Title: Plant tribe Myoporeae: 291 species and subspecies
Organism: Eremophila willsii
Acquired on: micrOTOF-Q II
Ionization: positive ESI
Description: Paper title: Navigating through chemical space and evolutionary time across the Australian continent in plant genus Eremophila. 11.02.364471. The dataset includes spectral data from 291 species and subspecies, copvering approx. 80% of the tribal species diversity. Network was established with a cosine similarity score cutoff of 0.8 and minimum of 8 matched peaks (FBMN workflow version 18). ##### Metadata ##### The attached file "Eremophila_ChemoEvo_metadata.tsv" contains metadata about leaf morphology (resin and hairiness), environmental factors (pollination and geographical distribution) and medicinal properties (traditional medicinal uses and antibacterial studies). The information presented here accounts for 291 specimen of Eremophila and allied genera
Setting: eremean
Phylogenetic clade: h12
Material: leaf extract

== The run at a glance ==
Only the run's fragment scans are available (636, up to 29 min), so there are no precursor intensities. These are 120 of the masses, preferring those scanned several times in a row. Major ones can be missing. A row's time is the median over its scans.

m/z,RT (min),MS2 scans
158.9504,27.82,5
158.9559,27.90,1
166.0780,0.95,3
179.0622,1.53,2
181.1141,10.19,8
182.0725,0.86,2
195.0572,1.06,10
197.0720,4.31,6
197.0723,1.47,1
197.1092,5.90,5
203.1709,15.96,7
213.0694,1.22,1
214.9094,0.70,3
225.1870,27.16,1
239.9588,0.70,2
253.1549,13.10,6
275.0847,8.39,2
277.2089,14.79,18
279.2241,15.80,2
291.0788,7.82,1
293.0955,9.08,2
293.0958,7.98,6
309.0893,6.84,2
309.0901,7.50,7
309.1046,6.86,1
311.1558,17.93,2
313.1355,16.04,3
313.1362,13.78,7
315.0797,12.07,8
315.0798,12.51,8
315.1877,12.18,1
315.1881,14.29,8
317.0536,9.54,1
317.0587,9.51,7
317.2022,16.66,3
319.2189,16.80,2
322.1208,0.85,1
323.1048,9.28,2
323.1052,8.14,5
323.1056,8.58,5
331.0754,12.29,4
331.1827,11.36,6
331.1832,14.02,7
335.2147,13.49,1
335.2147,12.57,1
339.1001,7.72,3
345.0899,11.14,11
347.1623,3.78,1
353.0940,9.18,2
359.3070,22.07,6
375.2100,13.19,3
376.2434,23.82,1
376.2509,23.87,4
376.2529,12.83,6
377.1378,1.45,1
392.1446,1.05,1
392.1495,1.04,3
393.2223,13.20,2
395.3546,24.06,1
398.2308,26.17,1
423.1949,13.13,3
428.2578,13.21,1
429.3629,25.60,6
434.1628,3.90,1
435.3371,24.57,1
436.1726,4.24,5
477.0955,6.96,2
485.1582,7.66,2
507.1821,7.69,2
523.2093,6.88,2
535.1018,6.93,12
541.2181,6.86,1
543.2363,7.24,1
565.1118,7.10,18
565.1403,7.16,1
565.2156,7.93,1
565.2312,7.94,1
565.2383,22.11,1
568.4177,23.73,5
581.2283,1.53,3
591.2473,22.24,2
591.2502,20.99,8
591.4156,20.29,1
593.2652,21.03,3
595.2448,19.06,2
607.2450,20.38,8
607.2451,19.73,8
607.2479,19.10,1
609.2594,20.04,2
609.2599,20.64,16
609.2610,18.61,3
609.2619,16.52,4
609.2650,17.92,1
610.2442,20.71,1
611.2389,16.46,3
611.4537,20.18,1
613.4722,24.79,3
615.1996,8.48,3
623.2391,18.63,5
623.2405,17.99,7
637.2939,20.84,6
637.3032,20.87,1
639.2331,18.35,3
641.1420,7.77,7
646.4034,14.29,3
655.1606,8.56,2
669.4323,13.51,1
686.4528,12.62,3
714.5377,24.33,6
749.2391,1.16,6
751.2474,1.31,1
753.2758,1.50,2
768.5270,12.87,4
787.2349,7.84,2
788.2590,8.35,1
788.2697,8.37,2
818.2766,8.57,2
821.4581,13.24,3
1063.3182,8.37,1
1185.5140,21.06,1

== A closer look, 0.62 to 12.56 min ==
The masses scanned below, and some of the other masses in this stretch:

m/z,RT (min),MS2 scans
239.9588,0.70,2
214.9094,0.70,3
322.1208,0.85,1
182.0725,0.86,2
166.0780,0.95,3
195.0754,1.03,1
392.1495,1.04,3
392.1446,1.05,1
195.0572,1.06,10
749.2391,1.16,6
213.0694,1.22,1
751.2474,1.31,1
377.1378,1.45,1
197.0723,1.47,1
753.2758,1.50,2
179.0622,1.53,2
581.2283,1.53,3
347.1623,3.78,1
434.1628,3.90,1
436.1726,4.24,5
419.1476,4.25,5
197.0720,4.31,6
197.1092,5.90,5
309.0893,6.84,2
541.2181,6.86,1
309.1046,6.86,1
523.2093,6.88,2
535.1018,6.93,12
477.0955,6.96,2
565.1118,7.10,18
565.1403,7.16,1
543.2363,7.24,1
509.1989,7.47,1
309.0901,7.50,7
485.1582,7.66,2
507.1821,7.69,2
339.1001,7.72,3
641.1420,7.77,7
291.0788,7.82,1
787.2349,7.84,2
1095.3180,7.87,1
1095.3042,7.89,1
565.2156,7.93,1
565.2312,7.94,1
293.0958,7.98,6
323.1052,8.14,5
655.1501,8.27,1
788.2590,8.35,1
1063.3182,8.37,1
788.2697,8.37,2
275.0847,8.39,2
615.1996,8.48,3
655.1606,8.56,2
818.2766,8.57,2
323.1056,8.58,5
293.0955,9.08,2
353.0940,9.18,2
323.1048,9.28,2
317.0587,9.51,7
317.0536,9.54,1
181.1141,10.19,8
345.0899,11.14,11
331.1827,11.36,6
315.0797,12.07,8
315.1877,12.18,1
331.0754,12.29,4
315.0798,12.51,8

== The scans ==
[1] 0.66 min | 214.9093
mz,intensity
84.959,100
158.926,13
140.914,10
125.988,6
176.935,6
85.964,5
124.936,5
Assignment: Likely inorganic or metal-containing ion. (p = 0.80)

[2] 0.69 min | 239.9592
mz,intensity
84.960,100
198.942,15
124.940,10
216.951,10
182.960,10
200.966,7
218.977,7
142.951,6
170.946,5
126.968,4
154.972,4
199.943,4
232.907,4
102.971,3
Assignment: Likely inorganic or metal-containing ion. (p = 0.80)

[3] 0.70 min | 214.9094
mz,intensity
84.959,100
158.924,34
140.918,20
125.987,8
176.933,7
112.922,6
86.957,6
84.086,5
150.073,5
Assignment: Likely inorganic or metal-containing ion. (p = 0.80)

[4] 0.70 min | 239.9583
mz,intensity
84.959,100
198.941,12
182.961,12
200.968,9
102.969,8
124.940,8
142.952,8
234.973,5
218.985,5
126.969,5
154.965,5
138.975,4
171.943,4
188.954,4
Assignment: Likely inorganic or metal-containing ion. (p = 0.80)

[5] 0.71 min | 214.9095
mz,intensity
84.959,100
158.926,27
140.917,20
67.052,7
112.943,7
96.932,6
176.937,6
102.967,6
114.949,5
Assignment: Likely inorganic or metal-containing ion. (p = 0.80)

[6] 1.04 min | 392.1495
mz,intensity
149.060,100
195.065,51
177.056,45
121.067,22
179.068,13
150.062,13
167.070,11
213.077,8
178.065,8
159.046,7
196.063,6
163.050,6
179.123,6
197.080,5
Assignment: [M+NH4]+ of C16H22O10; a weak lead is Geniposidic acid, O=C(O)C1=COC(OC2OC(CO)C(O)C(O)C2O)C2C(CO)=CCC12 or something close to it. This scan alone may not settle the call. (p = 0.60).
Possible structures for C16H22O10 [M+NH4]+ (probability): Geniposidic acid, O=C(O)C1=COC(OC2OC(CO)C(O)C(O)C2O)C2C(CO)=CCC12 (0.29); none of these (0.71)
Peaks: m/z 213.077 C10H13O5+; m/z 197.080 C10H13O4+; m/z 195.065 C10H11O4+; m/z 178.065 C13H8N+; m/z 177.056 C10H9O3+; m/z 167.070 C9H11O3+; m/z 149.060 C9H9O2+

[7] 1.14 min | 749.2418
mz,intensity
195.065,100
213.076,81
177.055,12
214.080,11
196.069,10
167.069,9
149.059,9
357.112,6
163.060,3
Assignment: Best ion formula, uncertain: C32H45O20+. This scan alone may not settle the call. (p = 0.82).
Possible structures for C16H22O10 [2M+H]+ (probability): Swertiamarin, C=CC1C(OC2OC(CO)C(O)C(O)C2O)OC=C2C(=O)OCCC21O (0.27); CC1CC(=O)C2(O)C(C=O)=COC(OC3OC(CO)C(O)C(O)C3O)C12 (in silico) (0.06); none of these (0.67)
Peaks: m/z 357.112 C23H17O4+; m/z 213.076 C10H13O5+; m/z 195.065 C10H11O4+; m/z 177.055 C10H9O3+; m/z 167.069 C9H11O3+; m/z 149.059 C9H9O2+

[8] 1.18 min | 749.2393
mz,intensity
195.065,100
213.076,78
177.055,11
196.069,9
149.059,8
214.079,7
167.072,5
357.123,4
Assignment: Best ion formula, uncertain: C32H45O20+. This scan alone may not settle the call. (p = 0.76).
Possible structures for C16H22O10 [2M+H]+ (probability): Swertiamarin, C=CC1C(OC2OC(CO)C(O)C(O)C2O)OC=C2C(=O)OCCC21O (0.27); CC1CC(=O)C2(O)C(C=O)=COC(OC3OC(CO)C(O)C(O)C3O)C12 (in silico) (0.06); none of these (0.67)
Peaks: m/z 213.076 C10H13O5+; m/z 195.065 C10H11O4+; m/z 177.055 C10H9O3+; m/z 167.072 C9H11O3+; m/z 149.059 C9H9O2+

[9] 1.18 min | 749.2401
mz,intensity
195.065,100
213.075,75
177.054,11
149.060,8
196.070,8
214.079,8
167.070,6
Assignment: Best ion formula, uncertain: C32H45O20+. This scan alone may not settle the call. (p = 0.66).
Possible structures for C16H22O10 [2M+H]+ (probability): Swertiamarin, C=CC1C(OC2OC(CO)C(O)C(O)C2O)OC=C2C(=O)OCCC21O (0.23); CC1CC(=O)C2(O)C(C=O)=COC(OC3OC(CO)C(O)C(O)C3O)C12 (in silico) (0.05); none of these (0.72)
Peaks: m/z 213.075 C10H13O5+; m/z 195.065 C10H11O4+; m/z 177.054 C10H9O3+; m/z 167.070 C9H11O3+; m/z 149.060 C9H9O2+

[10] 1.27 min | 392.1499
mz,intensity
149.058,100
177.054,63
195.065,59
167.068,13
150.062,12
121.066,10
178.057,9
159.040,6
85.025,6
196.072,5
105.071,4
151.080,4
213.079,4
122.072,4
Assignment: Likely Geniposidic acid, O=C(O)C1=COC(OC2OC(CO)C(O)C(O)C2O)C2C(CO)=CCC12 or a close isomer (C16H22O10, [M+NH4]+). (p = 0.71). Class: Prenol lipids.
Possible structures for C16H22O10 [M+NH4]+ (probability): Geniposidic acid, O=C(O)C1=COC(OC2OC(CO)C(O)C(O)C2O)C2C(CO)=CCC12 (0.36); none of these (0.64)
Peaks: m/z 195.065 C10H11O4+; m/z 177.054 C10H9O3+; m/z 167.068 C9H11O3+; m/z 149.058 C9H9O2+; m/z 121.066 C8H9O+; m/z 105.071 C8H9+

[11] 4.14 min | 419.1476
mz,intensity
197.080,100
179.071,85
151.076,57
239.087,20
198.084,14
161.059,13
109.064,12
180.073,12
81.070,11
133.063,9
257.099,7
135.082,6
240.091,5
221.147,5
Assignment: Best ion formula, uncertain: C23H24NaO6+. Another ion of the same compound would help confirm this. (p = 0.53).
Peaks: m/z 239.087 C10H16NaO5+; m/z 179.071 C10H11O3+; m/z 161.059 C10H9O2+; m/z 151.076 C9H11O2+; m/z 135.082 C9H11O+; m/z 81.070 C6H9+

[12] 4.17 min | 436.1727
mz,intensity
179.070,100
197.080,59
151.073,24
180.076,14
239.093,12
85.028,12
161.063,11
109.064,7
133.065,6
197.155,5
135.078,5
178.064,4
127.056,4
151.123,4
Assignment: Best ion formula, uncertain: C23H27NNaO6+. Another ion of the same compound would help confirm this. (p = 0.59).
Peaks: m/z 239.093 C12H15O5+; m/z 197.155 C12H21O2+; m/z 151.073 C7H12NaO2+; m/z 135.078 C7H12NaO+; m/z 133.065 C9H9O+; m/z 85.028 C4H5O2+

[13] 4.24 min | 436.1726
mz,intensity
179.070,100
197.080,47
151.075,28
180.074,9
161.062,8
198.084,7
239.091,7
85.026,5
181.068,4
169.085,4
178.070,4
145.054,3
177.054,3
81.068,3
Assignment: Best ion formula, uncertain: C23H27NNaO6+. Another ion of the same compound would help confirm this. (p = 0.53).
Peaks: m/z 85.026 C2H6NaO2+

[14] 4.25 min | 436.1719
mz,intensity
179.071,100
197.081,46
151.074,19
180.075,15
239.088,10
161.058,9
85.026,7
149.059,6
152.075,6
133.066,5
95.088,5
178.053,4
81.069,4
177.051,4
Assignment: Best ion formula, uncertain: C23H27NNaO6+. Another ion of the same compound would help confirm this. (p = 0.50).
Peaks: m/z 197.081 C10H13O4+; m/z 179.071 C10H11O3+; m/z 149.059 C9H9O2+; m/z 133.066 C9H9O+; m/z 85.026 C2H6NaO2+

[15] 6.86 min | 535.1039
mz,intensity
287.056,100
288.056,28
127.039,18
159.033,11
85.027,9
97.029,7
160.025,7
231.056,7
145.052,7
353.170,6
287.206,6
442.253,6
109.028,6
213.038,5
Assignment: [M+H]+ of C24H22O14; a weak lead is UNII-Y21Y84KXUM, O=C(O)CC(=O)OCC1OC(Oc2c(-c3ccc(O)cc3)oc3cc(O)cc(O)c3c2=O)C(O)C(O)C1O or something close to it. This scan alone may not settle the call. (p = 0.64).
Peaks: m/z 287.056 C15H11O6+; m/z 213.038 C9H9O6+; m/z 127.039 C6H7O3+; m/z 109.028 C6H5O2+; m/z 97.029 C5H5O2+; m/z 85.027 C4H5O2+

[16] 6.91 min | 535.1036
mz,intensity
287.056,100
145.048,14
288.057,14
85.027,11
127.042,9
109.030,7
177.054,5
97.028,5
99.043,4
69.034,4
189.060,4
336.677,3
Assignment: [M+H]+ of C24H22O14; a weak lead is UNII-Y21Y84KXUM, O=C(O)CC(=O)OCC1OC(Oc2c(-c3ccc(O)cc3)oc3cc(O)cc(O)c3c2=O)C(O)C(O)C1O or something close to it. This scan alone may not settle the call. (p = 0.65).
Peaks: m/z 287.056 C15H11O6+; m/z 177.054 C10H9O3+; m/z 145.048 C6H9O4+; m/z 109.030 C6H5O2+; m/z 99.043 C5H7O2+; m/z 97.028 C5H5O2+; m/z 85.027 C4H5O2+

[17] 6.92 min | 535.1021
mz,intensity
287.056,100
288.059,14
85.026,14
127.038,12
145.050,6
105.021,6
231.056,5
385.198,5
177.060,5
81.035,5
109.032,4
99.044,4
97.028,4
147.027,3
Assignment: [M+H]+ of C24H22O14; a weak lead is UNII-Y21Y84KXUM, O=C(O)CC(=O)OCC1OC(Oc2c(-c3ccc(O)cc3)oc3cc(O)cc(O)c3c2=O)C(O)C(O)C1O or something close to it. This scan alone may not settle the call. (p = 0.58).
Peaks: m/z 287.056 C15H11O6+; m/z 145.050 C6H9O4+; m/z 127.038 C6H7O3+; m/z 85.026 C4H5O2+

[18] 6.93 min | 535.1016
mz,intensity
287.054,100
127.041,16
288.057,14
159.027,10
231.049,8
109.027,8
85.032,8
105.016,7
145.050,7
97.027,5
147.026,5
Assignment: Best ion formula, uncertain: C24H23O14+. This scan alone may not settle the call. (p = 0.70).
Possible structures for C24H22O14 [M+H]+ (probability): UNII-Y21Y84KXUM, O=C(O)CC(=O)OCC1OC(Oc2c(-c3ccc(O)cc3)oc3cc(O)cc(O)c3c2=O)C(O)C(O)C1O (0.47); none of these (0.53)
Peaks: m/z 287.054 C15H11O6+; m/z 231.049 C9H11O7+; m/z 159.027 C6H7O5+; m/z 145.050 C6H9O4+; m/z 109.027 C6H5O2+; m/z 105.016 C3H5O4+; m/z 97.027 C5H5O2+

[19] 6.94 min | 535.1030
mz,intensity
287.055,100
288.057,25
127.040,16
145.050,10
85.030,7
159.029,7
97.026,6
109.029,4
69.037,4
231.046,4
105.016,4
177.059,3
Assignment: [M+H]+ of C24H22O14; a weak lead is UNII-Y21Y84KXUM, O=C(O)CC(=O)OCC1OC(Oc2c(-c3ccc(O)cc3)oc3cc(O)cc(O)c3c2=O)C(O)C(O)C1O or something close to it. This scan alone may not settle the call. (p = 0.55).
Peaks: m/z 287.055 C15H11O6+; m/z 159.029 C6H7O5+; m/z 145.050 C6H9O4+; m/z 127.040 C6H7O3+; m/z 109.029 C6H5O2+; m/z 97.026 C5H5O2+; m/z 85.030 C4H5O2+

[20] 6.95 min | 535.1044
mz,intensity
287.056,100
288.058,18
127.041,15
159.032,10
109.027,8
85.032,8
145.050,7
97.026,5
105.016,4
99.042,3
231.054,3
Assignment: [M+H]+ of C24H22O14; a weak lead is UNII-Y21Y84KXUM, O=C(O)CC(=O)OCC1OC(Oc2c(-c3ccc(O)cc3)oc3cc(O)cc(O)c3c2=O)C(O)C(O)C1O or something close to it. This scan alone may not settle the call. (p = 0.64).
Peaks: m/z 287.056 C15H11O6+; m/z 145.050 C6H9O4+; m/z 127.041 C6H7O3+; m/z 109.027 C6H5O2+

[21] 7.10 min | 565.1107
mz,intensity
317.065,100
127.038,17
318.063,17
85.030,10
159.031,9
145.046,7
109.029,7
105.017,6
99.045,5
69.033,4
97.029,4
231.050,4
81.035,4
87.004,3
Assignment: Best ion formula, uncertain: C25H25O15+. This scan alone may not settle the call. (p = 0.60).
Peaks: m/z 317.065 C16H13O7+; m/z 231.050 C9H11O7+; m/z 127.038 C6H7O3+; m/z 109.029 C6H5O2+; m/z 105.017 C3H5O4+; m/z 99.045 C5H7O2+; m/z 97.029 C5H5O2+; m/z 69.033 C4H5O+

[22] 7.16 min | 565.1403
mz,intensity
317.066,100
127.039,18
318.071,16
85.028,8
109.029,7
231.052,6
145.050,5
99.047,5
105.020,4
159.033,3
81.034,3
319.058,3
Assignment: Best ion formula, uncertain: C22H29O17+. Much of the strong signal is not assigned to this ion.

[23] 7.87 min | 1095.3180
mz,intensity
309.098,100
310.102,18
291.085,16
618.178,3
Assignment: Best ion formula, uncertain: C49H59O28+. (p = 0.64).
Peaks: m/z 309.098 C15H17O7+; m/z 291.085 C15H15O6+

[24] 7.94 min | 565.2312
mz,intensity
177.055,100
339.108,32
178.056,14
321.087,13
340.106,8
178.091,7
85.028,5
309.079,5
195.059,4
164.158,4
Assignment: Best ion formula, uncertain: C28H37O12+. (p = 0.52).
Possible structures for C28H36O12 [M+H]+ (probability): COc1cc(C=CC(=O)OCC2OC(OCCC=CCC3C(=O)CCC3CC(=O)O)C(O)C(O)C2O)ccc1O (0.12); none of these (0.88)
Peaks: m/z 339.108 C16H19O8+; m/z 177.055 C10H9O3+; m/z 85.028 C4H5O2+

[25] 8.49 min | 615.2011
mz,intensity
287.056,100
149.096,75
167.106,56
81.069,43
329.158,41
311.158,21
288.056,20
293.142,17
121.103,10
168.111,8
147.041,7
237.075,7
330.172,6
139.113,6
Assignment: C31H35O13+; most likely C31H34O13 as [M+H]+. No structure assigned. This scan alone may not settle the call. (p = 0.76).
Possible structures for C31H34O13 [M+H]+ (probability): CC(C)(O)C1CC=C(C(=O)OCC2OC(Oc3c(-c4ccc(O)cc4)oc4cc(O)cc(O)c4c3=O)C(O)C(O)C2O)CC1 (0.15); none of these (0.85)
Peaks: m/z 329.158 C16H25O7+; m/z 287.056 C15H11O6+; m/z 237.075 C12H13O5+; m/z 167.106 C10H15O2+; m/z 149.096 C10H13O+; m/z 139.113 C9H15O+; m/z 121.103 C9H13+; m/z 81.069 C6H9+

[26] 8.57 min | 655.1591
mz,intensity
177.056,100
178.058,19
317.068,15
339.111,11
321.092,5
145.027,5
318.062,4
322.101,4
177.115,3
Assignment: [M+H]+ of C32H30O15; a weak lead is isorhamnetin 3-O-(6"-O-feruloyl)-glucoside, COc1cc(C=CC(=O)OCC2OC(Oc3c(-c4ccc(O)c(OC)c4)oc4cc(O)cc(O)c4c3=O)C(O)C(O)C2O)ccc1O or something close to it. This scan alone may not settle the call. (p = 0.52).
Possible structures for C32H30O15 [M+H]+ (probability): isorhamnetin 3-O-(6"-O-feruloyl)-glucoside, COc1cc(C=CC(=O)OCC2OC(Oc3c(-c4ccc(O)c(OC)c4)oc4cc(O)cc(O)c4c3=O)C(O)C(O)C2O)ccc1O (0.19); COc1cc(O)c2c(=O)c(OC3OC(COC(=O)C=Cc4ccc(O)c(OC)c4)C(O)C(O)C3O)c(-c3ccc(O)c(O)c3)oc2c1 (in silico) (0.03); none of these (0.78)
Peaks: m/z 321.092 C23H13O2+; m/z 177.056 C10H9O3+; m/z 145.027 C9H5O2+

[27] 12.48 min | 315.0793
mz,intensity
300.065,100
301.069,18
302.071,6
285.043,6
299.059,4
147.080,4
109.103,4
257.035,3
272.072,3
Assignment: Likely metal adduct ion. (p = 0.62)

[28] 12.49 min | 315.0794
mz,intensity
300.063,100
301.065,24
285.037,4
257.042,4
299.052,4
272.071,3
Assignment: Likely metal adduct ion. (p = 0.62)

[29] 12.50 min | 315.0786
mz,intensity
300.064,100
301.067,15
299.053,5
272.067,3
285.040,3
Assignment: Likely metal adduct ion. (p = 0.62)

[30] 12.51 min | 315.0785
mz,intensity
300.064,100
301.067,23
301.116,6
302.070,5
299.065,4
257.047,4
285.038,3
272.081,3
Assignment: Likely metal adduct ion. (p = 0.62)

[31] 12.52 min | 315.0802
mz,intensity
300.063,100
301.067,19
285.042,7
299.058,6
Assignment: Likely metal adduct ion. (p = 0.62)

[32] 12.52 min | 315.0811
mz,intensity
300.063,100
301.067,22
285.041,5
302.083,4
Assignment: Likely metal adduct ion. (p = 0.62)

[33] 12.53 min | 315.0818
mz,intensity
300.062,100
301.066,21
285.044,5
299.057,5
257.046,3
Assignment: Likely metal adduct ion. (p = 0.62)

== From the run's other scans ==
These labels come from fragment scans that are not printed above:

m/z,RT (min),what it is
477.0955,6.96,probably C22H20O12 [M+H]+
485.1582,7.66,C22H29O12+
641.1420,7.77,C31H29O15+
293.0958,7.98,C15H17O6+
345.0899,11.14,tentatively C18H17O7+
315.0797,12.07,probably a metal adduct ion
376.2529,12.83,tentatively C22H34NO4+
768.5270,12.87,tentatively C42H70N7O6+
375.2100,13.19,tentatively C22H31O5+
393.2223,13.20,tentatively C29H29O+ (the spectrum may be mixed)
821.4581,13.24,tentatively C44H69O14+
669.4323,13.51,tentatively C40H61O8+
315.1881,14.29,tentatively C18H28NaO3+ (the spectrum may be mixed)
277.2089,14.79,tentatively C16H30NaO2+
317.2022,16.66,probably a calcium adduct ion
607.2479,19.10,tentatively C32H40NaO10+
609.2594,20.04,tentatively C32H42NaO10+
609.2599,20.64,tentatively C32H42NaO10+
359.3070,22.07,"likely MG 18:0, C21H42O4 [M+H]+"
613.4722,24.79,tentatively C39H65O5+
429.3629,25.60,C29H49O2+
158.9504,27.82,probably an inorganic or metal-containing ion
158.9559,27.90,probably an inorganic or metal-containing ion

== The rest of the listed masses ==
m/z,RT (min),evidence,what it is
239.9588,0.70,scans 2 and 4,probably an inorganic or metal-containing ion
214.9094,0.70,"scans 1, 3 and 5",probably an inorganic or metal-containing ion
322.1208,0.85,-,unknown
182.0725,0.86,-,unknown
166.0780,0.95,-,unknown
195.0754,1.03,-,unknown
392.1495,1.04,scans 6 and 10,"likely Geniposidic acid or an isomer, C16H22O10 [M+NH4]+"
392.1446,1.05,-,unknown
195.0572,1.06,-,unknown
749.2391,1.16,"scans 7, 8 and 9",tentatively C32H45O20+
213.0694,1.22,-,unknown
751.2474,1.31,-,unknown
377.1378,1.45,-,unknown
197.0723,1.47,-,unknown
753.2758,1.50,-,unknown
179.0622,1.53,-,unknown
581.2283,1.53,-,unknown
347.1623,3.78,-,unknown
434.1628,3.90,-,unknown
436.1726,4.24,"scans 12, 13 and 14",tentatively C23H27NNaO6+
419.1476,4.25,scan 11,tentatively C23H24NaO6+
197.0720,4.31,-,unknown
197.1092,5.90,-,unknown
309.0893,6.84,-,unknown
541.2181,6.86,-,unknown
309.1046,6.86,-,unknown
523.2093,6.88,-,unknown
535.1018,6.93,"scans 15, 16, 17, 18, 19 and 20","tentatively UNII-Y21Y84KXUM or an isomer, C24H22O14 [M+H]+"
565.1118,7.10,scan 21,tentatively C25H25O15+
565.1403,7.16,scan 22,tentatively C22H29O17+ (the spectrum may be mixed)
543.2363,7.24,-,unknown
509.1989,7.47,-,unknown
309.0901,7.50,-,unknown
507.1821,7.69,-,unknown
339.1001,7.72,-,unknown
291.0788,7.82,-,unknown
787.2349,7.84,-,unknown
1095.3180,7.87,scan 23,tentatively C49H59O28+
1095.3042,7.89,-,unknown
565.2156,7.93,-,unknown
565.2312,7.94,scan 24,tentatively C28H37O12+
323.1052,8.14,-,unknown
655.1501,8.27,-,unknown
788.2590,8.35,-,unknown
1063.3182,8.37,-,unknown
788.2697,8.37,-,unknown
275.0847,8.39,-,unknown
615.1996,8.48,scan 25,probably C31H34O13 [M+H]+
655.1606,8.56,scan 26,"tentatively isorhamnetin 3-O-(6""-O-feruloyl)-glucoside or an isomer, C32H30O15 [M+H]+"
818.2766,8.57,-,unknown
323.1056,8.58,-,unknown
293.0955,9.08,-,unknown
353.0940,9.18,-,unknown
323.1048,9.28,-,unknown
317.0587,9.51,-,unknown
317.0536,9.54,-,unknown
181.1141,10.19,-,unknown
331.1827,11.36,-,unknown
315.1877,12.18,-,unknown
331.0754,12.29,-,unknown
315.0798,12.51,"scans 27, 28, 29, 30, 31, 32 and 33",probably a metal adduct ion
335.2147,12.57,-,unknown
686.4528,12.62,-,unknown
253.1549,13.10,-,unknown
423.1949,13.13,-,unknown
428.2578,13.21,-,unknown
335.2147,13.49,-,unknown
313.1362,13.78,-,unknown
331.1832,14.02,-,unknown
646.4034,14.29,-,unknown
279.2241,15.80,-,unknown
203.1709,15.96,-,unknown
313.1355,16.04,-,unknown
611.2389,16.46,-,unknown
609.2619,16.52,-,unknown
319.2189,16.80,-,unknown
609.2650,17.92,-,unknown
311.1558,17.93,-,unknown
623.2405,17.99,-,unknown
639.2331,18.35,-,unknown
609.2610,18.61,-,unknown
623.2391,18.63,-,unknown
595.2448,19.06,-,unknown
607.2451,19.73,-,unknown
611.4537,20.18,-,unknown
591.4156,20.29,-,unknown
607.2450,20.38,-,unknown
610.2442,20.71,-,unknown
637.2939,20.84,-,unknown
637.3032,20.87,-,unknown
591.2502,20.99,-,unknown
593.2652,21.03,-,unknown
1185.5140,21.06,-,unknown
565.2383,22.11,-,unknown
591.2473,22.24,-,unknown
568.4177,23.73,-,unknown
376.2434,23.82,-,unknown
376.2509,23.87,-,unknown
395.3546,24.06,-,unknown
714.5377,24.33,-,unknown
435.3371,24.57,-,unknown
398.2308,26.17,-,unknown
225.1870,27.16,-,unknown